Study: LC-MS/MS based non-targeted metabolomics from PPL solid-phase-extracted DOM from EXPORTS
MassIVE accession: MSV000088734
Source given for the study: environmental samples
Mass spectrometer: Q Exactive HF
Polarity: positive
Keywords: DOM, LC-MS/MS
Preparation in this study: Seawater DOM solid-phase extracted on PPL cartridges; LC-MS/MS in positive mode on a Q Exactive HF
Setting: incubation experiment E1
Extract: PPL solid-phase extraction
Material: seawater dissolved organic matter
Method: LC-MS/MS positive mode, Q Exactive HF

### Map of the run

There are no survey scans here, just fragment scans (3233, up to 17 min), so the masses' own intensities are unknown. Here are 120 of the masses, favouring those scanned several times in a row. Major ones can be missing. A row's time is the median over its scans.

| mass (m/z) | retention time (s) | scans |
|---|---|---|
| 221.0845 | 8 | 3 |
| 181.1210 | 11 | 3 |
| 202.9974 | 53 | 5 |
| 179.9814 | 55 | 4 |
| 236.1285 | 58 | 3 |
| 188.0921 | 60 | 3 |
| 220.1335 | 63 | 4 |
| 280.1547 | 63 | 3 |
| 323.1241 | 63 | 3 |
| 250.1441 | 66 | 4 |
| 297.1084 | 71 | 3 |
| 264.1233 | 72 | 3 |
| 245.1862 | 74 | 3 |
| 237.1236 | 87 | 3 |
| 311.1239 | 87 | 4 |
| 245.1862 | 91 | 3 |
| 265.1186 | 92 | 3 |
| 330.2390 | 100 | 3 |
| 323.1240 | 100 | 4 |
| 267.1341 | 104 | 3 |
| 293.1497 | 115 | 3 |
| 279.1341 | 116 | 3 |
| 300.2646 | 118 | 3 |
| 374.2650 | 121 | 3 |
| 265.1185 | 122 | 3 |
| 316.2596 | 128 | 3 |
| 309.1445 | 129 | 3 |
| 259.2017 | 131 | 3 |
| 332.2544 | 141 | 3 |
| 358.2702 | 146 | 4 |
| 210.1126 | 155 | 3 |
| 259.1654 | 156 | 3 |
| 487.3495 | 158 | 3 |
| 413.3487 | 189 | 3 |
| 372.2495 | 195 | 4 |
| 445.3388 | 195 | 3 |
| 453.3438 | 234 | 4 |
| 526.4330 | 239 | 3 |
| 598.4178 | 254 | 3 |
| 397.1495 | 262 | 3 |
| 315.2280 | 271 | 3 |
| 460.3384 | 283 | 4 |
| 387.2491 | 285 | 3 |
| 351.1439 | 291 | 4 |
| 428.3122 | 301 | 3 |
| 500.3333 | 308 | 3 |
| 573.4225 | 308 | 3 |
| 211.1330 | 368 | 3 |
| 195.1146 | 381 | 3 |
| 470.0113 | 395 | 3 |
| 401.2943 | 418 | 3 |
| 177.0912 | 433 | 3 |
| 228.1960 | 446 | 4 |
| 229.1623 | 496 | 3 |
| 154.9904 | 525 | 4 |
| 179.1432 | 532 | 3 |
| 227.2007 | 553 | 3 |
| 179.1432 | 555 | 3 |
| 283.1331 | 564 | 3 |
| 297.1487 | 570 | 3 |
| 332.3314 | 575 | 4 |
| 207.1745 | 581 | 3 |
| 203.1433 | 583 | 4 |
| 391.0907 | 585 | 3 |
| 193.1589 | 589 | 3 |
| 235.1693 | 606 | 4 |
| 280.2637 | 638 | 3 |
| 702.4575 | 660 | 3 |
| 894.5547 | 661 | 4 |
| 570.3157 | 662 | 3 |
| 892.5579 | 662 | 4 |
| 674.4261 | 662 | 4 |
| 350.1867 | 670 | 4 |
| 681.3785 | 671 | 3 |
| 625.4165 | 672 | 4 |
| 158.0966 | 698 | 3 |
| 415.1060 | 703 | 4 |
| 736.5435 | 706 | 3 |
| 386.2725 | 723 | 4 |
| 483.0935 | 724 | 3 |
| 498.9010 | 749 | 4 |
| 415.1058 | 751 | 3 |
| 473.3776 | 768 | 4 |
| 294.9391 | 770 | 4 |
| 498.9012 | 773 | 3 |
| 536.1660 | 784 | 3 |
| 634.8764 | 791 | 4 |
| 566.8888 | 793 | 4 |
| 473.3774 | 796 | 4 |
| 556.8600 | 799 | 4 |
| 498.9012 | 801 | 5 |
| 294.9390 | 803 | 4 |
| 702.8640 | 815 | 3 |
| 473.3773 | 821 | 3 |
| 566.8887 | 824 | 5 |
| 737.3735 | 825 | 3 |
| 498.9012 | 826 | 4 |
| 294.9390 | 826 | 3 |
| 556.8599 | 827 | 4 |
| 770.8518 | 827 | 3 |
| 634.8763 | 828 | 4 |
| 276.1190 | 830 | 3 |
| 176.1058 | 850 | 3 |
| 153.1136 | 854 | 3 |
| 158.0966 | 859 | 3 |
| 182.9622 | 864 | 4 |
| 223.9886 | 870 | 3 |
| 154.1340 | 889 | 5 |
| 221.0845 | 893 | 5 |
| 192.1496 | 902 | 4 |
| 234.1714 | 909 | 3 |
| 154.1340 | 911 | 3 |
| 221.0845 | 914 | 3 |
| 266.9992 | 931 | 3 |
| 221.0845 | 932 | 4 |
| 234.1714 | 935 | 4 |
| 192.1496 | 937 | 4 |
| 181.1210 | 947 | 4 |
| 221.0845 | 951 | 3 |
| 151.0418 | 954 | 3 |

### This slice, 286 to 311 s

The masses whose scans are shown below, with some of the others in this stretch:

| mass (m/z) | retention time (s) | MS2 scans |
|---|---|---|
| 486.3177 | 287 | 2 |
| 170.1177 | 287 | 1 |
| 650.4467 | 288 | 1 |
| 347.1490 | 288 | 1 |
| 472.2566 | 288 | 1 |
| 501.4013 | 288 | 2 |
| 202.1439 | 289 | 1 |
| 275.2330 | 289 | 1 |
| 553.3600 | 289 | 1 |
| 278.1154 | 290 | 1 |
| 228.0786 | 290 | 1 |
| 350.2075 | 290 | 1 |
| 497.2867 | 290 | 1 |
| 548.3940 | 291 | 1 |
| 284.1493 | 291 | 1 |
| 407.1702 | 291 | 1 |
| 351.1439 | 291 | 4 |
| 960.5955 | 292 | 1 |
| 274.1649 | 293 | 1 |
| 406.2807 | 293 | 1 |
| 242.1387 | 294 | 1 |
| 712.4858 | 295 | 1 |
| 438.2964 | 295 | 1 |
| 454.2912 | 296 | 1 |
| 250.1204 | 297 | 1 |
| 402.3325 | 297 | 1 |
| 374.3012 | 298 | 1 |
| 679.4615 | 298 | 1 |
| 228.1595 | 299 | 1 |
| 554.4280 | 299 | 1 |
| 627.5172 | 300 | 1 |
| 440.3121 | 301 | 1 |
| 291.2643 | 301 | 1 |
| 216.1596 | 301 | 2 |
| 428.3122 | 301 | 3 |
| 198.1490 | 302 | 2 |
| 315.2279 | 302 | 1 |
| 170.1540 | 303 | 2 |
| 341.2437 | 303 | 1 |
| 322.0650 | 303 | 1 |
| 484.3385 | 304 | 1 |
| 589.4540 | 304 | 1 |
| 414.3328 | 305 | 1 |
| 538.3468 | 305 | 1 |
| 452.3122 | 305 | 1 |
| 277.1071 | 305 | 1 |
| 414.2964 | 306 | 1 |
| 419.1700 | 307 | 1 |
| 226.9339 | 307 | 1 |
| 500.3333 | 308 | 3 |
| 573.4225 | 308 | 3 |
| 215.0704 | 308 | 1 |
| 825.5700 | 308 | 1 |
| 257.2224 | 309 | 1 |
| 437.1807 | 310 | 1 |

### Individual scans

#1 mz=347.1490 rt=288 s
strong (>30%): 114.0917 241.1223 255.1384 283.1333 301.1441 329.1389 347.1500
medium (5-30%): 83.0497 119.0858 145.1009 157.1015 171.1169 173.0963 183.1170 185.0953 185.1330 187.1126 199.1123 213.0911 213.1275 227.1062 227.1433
Ion C19H23O6+, likely [M+H]+ of C19H22O6; structure open.
Peaks: m/z 83.0497 C5H7O+; m/z 119.0858 C9H11+; m/z 145.1009 C11H13+; m/z 157.1015 C12H13+ (C7H10O6 lost); m/z 171.1169 C13H15+ (C6H8O6 lost); m/z 173.0963 C12H13O+ (C7H10O5 lost); m/z 183.1170 C14H15+ (C5H8O6 lost); m/z 185.1330 C14H17+ (C5H6O6 lost); m/z 187.1126 C13H15O+ (C6H8O5 lost); m/z 199.1123 C14H15O+ (C5H8O5 lost); m/z 213.0911 C14H13O2+ (C5H10O4 lost); m/z 213.1275 C15H17O+ (C4H6O5 lost); m/z 227.1433 C16H19O+ (C3H4O5 lost); m/z 241.1223 C16H17O2+ (C3H6O4 lost); m/z 255.1384 C17H19O2+ (C2H4O4 lost); m/z 283.1333 C18H19O3+ (CH2O2 + H2O lost); m/z 301.1441 C18H21O4+ (CH2O2 lost); m/z 329.1389 C19H21O5+ (H2O lost); m/z 347.1500 C19H23O6+ precursor

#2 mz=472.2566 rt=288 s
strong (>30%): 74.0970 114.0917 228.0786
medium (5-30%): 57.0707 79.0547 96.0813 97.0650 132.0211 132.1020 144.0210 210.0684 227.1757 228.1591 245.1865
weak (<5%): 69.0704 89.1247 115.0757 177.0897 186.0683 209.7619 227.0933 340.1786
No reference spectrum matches. No confident formula. Small ions: 132.1020 C6H14NO2+, 114.0917 C6H12NO+, 97.0650 C6H9O+, 96.0813 C6H10N+, 79.0547 C6H7+, 74.0970 C4H12N+.

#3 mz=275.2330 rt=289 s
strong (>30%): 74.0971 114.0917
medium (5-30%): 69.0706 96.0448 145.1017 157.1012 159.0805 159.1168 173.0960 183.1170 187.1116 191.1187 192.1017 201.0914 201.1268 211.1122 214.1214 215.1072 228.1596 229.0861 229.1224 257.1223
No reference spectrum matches. Candidate ion formulas, none certain: C14H31N2O3+ 0.15. Small ions: 114.0917 C6H12NO+, 74.0971 C4H12N+, 69.0706 C5H9+.

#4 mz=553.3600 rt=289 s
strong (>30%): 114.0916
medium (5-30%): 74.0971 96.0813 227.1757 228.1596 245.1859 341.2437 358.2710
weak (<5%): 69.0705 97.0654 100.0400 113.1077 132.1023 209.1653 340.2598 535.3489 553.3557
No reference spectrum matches. Candidate ion formulas, none certain: C28H49N4O7+ 0.40. Small ions: 114.0916 C6H12NO+, 96.0813 C6H10N+, 74.0971 C4H12N+.

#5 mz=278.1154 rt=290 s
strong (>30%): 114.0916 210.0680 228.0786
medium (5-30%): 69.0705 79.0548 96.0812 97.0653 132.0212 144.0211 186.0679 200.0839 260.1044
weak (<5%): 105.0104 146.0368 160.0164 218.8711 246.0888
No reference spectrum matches. Candidate ion formulas, none certain: C11H21NO5P+ 0.84; C16H17NNaO2+ 0.08. The first would be C11H20NO5P as [M+H]+. Assuming C11H21NO5P+: fragment formulas: 228.0786 C10H15NO3P+, 114.0916 C6H12NO+, 97.0653 C6H9O+, 96.0812 C6H10N+, 79.0548 C6H7+, 69.0705 C5H9+.

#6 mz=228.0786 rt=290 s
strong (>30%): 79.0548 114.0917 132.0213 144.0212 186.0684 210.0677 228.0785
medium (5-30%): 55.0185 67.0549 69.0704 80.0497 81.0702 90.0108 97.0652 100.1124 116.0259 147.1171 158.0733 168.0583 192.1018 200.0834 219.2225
Ion C11H15ClNO2+, likely [M+H]+ of C11H14ClNO2; structure open.
Peaks: m/z 55.0185 C3H3O+ (C8H12ClNO lost); m/z 67.0549 C5H7+ (C6H8ClNO2 lost); m/z 69.0704 C5H9+ (C6H6ClNO2 lost); m/z 79.0548 C6H7+ (C5H8ClNO2 lost); m/z 80.0497 C5H6N+ (C6H9ClO2 lost); m/z 81.0702 C6H9+ (C5H6ClNO2 lost); m/z 90.0108 C3H5ClN+ (C8H10O2 lost); m/z 97.0652 C6H9O+ (C5H6ClNO lost); m/z 114.0917 C6H12NO+ (C5H3ClO lost); m/z 116.0259 C5H7ClN+ (C6H8O2 lost); m/z 132.0213 C5H7ClNO+ (C6H8O lost); m/z 144.0212 C6H7ClNO+ (C5H8O lost); m/z 147.1171 C11H15+ (ClNO2 lost); m/z 158.0733 C8H13ClN+ (C3H2O2 lost); m/z 168.0583 C9H11ClN+ (C2H4O2 lost); m/z 186.0684 C9H13ClNO+ (C2H2O lost); m/z 192.1018 C11H14NO2+ (HCl lost); m/z 228.0785 C11H15ClNO2+ precursor

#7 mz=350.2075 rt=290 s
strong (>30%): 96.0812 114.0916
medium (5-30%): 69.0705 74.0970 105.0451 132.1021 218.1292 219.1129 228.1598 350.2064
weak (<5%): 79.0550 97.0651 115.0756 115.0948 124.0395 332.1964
Ion C18H28N3O4+, likely [M+H]+ of C18H27N3O4; structure open. Likely class: Pyridines and derivatives.
Structure candidates for C18H27N3O4 [M+H]+, most likely first: O=C(O)CCCCCNC(=O)CCCCCNC(=O)c1ccccn1 (in silico): 21%; not listed: 79%
Peaks: m/z 69.0705 C5H9+; m/z 74.0970 C4H12N+; m/z 96.0812 C6H10N+; m/z 105.0451 C6H5N2+; m/z 114.0916 C6H12NO+; m/z 115.0756 C6H11O2+; m/z 132.1021 C6H14NO2+; m/z 218.1292 C12H16N3O+ (C6H12O3 lost); m/z 219.1129 C12H15N2O2+ (C6H13NO2 lost); m/z 228.1598 C12H22NO3+ (C6H6N2O lost); m/z 350.2064 C18H28N3O4+ precursor

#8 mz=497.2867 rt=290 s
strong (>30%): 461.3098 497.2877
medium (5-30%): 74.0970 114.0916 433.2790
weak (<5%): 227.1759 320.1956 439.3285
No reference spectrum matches. No confident formula. Small ions: 114.0916 C6H12NO+, 74.0970 C4H12N+.

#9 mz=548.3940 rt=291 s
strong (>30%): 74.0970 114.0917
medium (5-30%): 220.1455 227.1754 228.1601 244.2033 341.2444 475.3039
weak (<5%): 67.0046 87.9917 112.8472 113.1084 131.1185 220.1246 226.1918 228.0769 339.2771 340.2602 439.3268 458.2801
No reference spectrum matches. No confident formula. Small ions: 114.0917 C6H12NO+, 74.0970 C4H12N+.

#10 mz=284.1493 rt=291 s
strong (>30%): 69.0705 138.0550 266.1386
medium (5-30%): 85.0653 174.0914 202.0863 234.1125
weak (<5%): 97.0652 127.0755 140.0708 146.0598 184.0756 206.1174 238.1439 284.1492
Composition C14H22NO5+; not identified further.
Peaks: m/z 69.0705 C5H9+; m/z 85.0653 C5H9O+ (C9H13NO4 lost); m/z 138.0550 C7H8NO2+ (C7H14O3 lost); m/z 174.0914 C11H12NO+; m/z 202.0863 C12H12NO2+; m/z 206.1174 C12H16NO2+ (C2H6O3 lost); m/z 234.1125 C13H16NO3+; m/z 284.1492 C14H22NO5+ precursor

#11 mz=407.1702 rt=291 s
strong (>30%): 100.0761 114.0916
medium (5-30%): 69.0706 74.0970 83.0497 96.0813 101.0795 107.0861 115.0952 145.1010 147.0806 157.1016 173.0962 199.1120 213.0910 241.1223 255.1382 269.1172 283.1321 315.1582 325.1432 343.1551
Tentative composition C21H27O8+. This scan alone may not settle the call. Some main peaks are unassigned, so the spectrum may be mixed.

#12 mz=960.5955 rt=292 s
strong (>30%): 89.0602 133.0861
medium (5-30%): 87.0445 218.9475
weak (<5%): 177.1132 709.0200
[M+NH4]+ of C42H86O22, probably OCCOCCOCCOCCOCCOCCOCCOCCOCCOCCOCCOCCOCCOCCOCCOCCOCCOCCOCCOCCOCCO. Likely class: Organooxygen compounds.
Structure candidates for C42H86O22 [M+NH4]+, most likely first: OCCOCCOCCOCCOCCOCCOCCOCCOCCOCCOCCOCCOCCOCCOCCOCCOCCOCCOCCOCCOCCO: 76%; not listed: 24%
Peaks: m/z 87.0445 C4H7O2+; m/z 89.0602 C4H9O2+ (*CCOCCO); m/z 133.0861 C6H13O3+ (*CCOCCOCCO); m/z 177.1132 C8H17O4+ (*CCOCCOCCOCCO)

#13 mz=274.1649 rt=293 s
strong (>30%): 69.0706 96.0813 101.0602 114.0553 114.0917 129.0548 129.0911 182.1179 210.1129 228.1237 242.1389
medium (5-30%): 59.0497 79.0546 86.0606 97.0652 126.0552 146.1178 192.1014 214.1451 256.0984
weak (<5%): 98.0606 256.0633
Ion C13H24NO5+, likely [M+H]+ of C13H23NO5; structure open. Likely class: Fatty Acyls.
Structure candidates for C13H23NO5 [M+H]+, most likely first: COC(=O)CCCCCNC(=O)CCCC(=O)OC (in silico): 11%; 6-[(6-methoxy-6-oxohexyl)amino]-6-oxohexanoic acid, COC(=O)CCCCCNC(=O)CCCCC(=O)O: 4%; not listed: 85%
Peaks: m/z 59.0497 C3H7O+; m/z 69.0706 C5H9+; m/z 79.0546 C6H7+ (C7H17NO5 lost); m/z 86.0606 C4H8NO+ (C9H16O4 lost); m/z 96.0813 C6H10N+ (C7H14O5 lost); m/z 97.0652 C6H9O+ (C7H15NO4 lost); m/z 98.0606 C5H8NO+ (C8H16O4 lost); m/z 101.0602 C5H9O2+ (C8H15NO3 lost); m/z 114.0553 C5H8NO2+ (C8H16O3 lost); m/z 114.0917 C6H12NO+ (C7H12O4 lost); m/z 126.0552 C6H8NO2+ (C7H16O3 lost); m/z 129.0548 C6H9O3+ (C7H15NO2 lost); m/z 129.0911 C7H13O2+ (C6H11NO3 lost); m/z 146.1178 C7H16NO2+ (C6H8O3 lost); m/z 182.1179 C10H16NO2+ (C3H8O3 lost); m/z 210.1129 C11H16NO3+; m/z 214.1451 C11H20NO3+ (C2H4O2 lost); m/z 228.1237 C11H18NO4+ (C2H6O lost); m/z 242.1389 C12H20NO4+ (CH4O lost)

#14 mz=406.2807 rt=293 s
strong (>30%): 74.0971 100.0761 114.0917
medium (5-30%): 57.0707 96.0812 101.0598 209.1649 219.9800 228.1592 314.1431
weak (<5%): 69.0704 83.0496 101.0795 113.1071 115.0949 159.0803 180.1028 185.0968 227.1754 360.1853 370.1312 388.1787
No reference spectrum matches. Candidate ion formulas, none certain: C20H40NO7+ 0.55. Assuming C20H40NO7+: assigned product ions: 101.0598 C5H9O2+, 69.0704 C5H9+, 57.0707 C4H9+.

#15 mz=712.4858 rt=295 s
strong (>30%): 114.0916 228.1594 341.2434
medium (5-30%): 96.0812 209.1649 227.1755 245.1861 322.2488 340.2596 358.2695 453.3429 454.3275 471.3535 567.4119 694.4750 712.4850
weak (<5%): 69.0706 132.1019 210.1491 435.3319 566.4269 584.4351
[M+H]+ of C36H65N5O9, probably O=C(O)CCCCCNC(=O)CCCCCNC(=O)CCCCCNC(=O)CCCCCNC(=O)CCCCCNC(=O)CCCCC(=O)O.
Structure candidates for C36H65N5O9 [M+H]+, most likely first: O=C(O)CCCCCNC(=O)CCCCCNC(=O)CCCCCNC(=O)CCCCCNC(=O)CCCCCNC(=O)CCCCC(=O)O: 71%; not listed: 29%
Peaks: m/z 96.0812 C6H10N+; m/z 114.0916 C6H12NO+; m/z 132.1019 C6H14NO2+ (*NCCCCCC(=O)O); m/z 209.1649 C12H21N2O+; m/z 227.1755 C12H23N2O2+; m/z 228.1594 C12H22NO3+ (*CCCCCC(=O)NCCCCCC(=O)O); m/z 245.1861 C12H25N2O3+ (*NCCCCCC(=O)NCCCCCC(=O)O); m/z 341.2434 C16H31N5O3+•; m/z 453.3429 C23H49O8+; m/z 712.4850 C36H66N5O9+ precursor

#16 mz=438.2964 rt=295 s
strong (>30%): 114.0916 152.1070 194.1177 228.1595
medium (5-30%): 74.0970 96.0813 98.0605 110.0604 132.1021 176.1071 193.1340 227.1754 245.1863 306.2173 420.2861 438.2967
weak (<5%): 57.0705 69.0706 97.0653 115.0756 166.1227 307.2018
Ion C23H40N3O5+, likely [M+H]+ of C23H39N3O5; structure open.
Peaks: m/z 69.0706 C5H9+; m/z 74.0970 C4H12N+; m/z 96.0813 C6H10N+; m/z 98.0605 C5H8NO+; m/z 110.0604 C6H8NO+; m/z 114.0916 C6H12NO+; m/z 132.1021 C6H14NO2+; m/z 152.1070 C9H14NO+; m/z 166.1227 C10H16NO+; m/z 176.1071 C11H14NO+; m/z 193.1340 C11H17N2O+; m/z 194.1177 C11H16NO2+; m/z 227.1754 C12H23N2O2+; m/z 228.1595 C12H22NO3+; m/z 245.1863 C12H25N2O3+ (C11H15NO2 lost); m/z 420.2861 C23H38N3O4+ (H2O lost); m/z 438.2967 C23H40N3O5+ precursor

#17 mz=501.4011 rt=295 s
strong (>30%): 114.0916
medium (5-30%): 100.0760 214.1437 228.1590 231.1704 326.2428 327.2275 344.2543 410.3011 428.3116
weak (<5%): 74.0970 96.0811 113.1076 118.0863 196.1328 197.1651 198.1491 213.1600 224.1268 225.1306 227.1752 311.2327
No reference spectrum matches. No confident formula. Small ions: 114.0916 C6H12NO+, 100.0760 C5H10NO+.

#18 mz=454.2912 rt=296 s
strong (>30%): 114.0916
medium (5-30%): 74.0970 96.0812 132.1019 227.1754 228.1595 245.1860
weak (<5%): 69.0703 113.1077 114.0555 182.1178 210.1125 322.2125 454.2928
Tentative composition C23H40N3O6+.
Peaks: m/z 74.0970 C4H12N+; m/z 96.0812 C6H10N+; m/z 114.0555 C5H8NO2+; m/z 114.0916 C6H12NO+; m/z 132.1019 C6H14NO2+; m/z 210.1125 C11H16NO3+; m/z 227.1754 C12H23N2O2+; m/z 228.1595 C12H22NO3+; m/z 245.1860 C12H25N2O3+; m/z 454.2928 C23H40N3O6+ precursor

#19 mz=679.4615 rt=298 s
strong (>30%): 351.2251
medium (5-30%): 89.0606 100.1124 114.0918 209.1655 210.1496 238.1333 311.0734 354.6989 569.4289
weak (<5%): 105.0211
Tentative composition C34H64N4NaO8+. Another ion of the same compound would help confirm this.
Peaks: m/z 100.1124 C6H14N+; m/z 114.0918 C6H12NO+; m/z 209.1655 C12H21N2O+; m/z 210.1496 C12H20NO2+; m/z 351.2251 C14H31N4O6+; m/z 569.4289 C30H57N4O6+ (C4H7NaO2 lost)

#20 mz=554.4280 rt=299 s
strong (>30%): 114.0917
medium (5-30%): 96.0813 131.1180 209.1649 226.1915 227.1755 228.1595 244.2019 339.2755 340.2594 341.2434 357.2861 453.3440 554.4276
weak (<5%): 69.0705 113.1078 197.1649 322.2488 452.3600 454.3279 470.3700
Ion C29H56N5O5+, likely [M+H]+ of C29H55N5O5; structure open.
Peaks: m/z 96.0813 C6H10N+; m/z 114.0917 C6H12NO+; m/z 131.1180 C6H15N2O+; m/z 209.1649 C12H21N2O+; m/z 226.1915 C12H24N3O+; m/z 227.1755 C12H23N2O2+; m/z 228.1595 C12H22NO3+; m/z 244.2019 C12H26N3O2+; m/z 341.2434 C16H31N5O3+•; m/z 452.3600 C24H46N5O3+ (C5H10O2 lost); m/z 453.3440 C24H45N4O4+ (C5H11NO lost); m/z 454.3279 C24H44N3O5+ (C5H12N2 lost); m/z 554.4276 C29H56N5O5+ precursor

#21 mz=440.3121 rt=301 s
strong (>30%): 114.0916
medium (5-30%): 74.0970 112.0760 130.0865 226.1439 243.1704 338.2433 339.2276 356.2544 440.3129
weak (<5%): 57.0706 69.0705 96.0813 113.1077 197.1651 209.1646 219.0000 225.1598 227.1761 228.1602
Composition C23H42N3O5+; not identified further.
Peaks: m/z 74.0970 C4H12N+; m/z 112.0760 C6H10NO+; m/z 114.0916 C6H12NO+; m/z 130.0865 C6H12NO2+; m/z 225.1598 C12H21N2O2+; m/z 226.1439 C12H20NO3+; m/z 243.1704 C12H23N2O3+ (C11H19NO2 lost); m/z 440.3129 C23H42N3O5+ precursor

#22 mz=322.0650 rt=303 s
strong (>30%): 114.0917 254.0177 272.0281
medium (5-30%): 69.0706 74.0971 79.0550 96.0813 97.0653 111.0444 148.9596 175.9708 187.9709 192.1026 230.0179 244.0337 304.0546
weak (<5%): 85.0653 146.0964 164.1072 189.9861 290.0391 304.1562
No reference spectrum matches. Candidate ion formulas, none certain: C16H14ClFNO3+ 0.12. Small ions: 114.0917 C6H12NO+, 111.0444 C6H7O2+, 97.0653 C6H9O+, 96.0813 C6H10N+, 79.0550 C6H7+, 74.0971 C4H12N+, 69.0706 C5H9+.

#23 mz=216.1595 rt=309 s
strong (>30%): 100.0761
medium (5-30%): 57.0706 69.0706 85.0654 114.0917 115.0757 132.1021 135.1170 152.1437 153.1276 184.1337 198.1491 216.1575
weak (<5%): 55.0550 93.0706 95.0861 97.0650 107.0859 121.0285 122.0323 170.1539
Level 3: related to the [M+H]+ ion of Val-C5:0, CCCCC(=O)NC(C(=O)O)C(C)C, with +CH2 (+14.0157 Da). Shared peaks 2, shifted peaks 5. So [M+H]+ of C11H21NO3. The scaffold is a hypothesis.
Peaks: m/z 57.0706 C4H9+ (C7H13NO3 lost); m/z 85.0654 C5H9O+ (C6H13NO2 lost); m/z 100.0761 C5H10NO+ (C6H12O2 lost); m/z 114.0917 C6H12NO+ (C5H10O2 lost); m/z 115.0757 C6H11O2+ (C5H11NO lost); m/z 132.1021 C6H14NO2+ (C5H8O lost)

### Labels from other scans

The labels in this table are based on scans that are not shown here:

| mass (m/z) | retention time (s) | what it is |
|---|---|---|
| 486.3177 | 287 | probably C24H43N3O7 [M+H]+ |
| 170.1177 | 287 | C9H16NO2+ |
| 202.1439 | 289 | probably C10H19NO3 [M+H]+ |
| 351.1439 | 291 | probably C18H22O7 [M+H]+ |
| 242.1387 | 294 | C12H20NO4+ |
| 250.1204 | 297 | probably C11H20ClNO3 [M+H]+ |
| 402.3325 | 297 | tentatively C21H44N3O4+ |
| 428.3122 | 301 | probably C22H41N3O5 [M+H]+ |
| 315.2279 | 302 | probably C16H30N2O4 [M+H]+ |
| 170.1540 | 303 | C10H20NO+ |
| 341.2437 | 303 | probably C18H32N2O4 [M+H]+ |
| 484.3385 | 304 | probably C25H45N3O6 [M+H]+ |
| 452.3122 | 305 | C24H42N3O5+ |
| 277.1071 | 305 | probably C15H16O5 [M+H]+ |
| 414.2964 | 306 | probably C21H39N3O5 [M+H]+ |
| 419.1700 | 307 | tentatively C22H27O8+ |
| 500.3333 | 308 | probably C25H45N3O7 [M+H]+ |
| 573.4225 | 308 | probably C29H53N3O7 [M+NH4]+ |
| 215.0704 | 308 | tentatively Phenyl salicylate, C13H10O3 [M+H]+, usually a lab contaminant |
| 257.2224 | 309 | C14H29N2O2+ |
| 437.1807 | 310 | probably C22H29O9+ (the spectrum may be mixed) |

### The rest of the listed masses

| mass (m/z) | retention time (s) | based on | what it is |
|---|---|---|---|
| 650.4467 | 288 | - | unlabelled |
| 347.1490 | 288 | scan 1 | probably C19H22O6 [M+H]+ |
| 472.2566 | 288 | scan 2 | unlabelled |
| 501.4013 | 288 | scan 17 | unlabelled |
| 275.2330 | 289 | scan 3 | unlabelled |
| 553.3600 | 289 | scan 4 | unlabelled |
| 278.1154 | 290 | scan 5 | unlabelled |
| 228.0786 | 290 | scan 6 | probably C11H14ClNO2 [M+H]+ |
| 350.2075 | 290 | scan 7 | probably C18H27N3O4 [M+H]+ |
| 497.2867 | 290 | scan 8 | unlabelled |
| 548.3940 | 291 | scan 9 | unlabelled |
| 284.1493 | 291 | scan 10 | C14H22NO5+ |
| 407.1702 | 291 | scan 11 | tentatively C21H27O8+ (the spectrum may be mixed) |
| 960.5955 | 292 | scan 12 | likely OCCOCCOCCOCCOCCOCCOCCOCCOCCOCCOCCOCCOCCOCCOCCOCCOCCOCCOCCOCCOCCO, C42H86O22 [M+NH4]+, usually a lab contaminant |
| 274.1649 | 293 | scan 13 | probably C13H23NO5 [M+H]+ |
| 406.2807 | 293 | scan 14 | unlabelled |
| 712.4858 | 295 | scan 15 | likely O=C(O)CCCCCNC(=O)CCCCCNC(=O)CCCCCNC(=O)CCCCCNC(=O)CCCCCNC(=O)CCCCC(=O)O, C36H65N5O9 [M+H]+, usually a lab contaminant |
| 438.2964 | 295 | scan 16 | probably C23H39N3O5 [M+H]+ |
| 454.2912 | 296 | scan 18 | tentatively C23H40N3O6+ |
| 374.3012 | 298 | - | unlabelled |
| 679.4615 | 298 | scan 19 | tentatively C34H64N4NaO8+ |
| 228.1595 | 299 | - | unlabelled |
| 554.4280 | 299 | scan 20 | probably C29H55N5O5 [M+H]+ |
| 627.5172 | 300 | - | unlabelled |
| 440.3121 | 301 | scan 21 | C23H42N3O5+ |
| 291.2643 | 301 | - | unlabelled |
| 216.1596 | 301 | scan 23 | probably C11H21NO3 [M+H]+ |
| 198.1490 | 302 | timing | probably [M+H-H2O]+ of the molecule that gives 216.1596 (C11H21NO3) |
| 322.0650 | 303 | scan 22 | unlabelled |
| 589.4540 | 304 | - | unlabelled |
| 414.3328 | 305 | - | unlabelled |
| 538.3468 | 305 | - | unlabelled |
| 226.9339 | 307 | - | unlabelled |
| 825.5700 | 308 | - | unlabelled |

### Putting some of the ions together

- At 301 s, 2 masses probably come from one molecule, C11H21NO3: 216.1596 [M+H]+ and 198.1490 [M+H-H2O]+.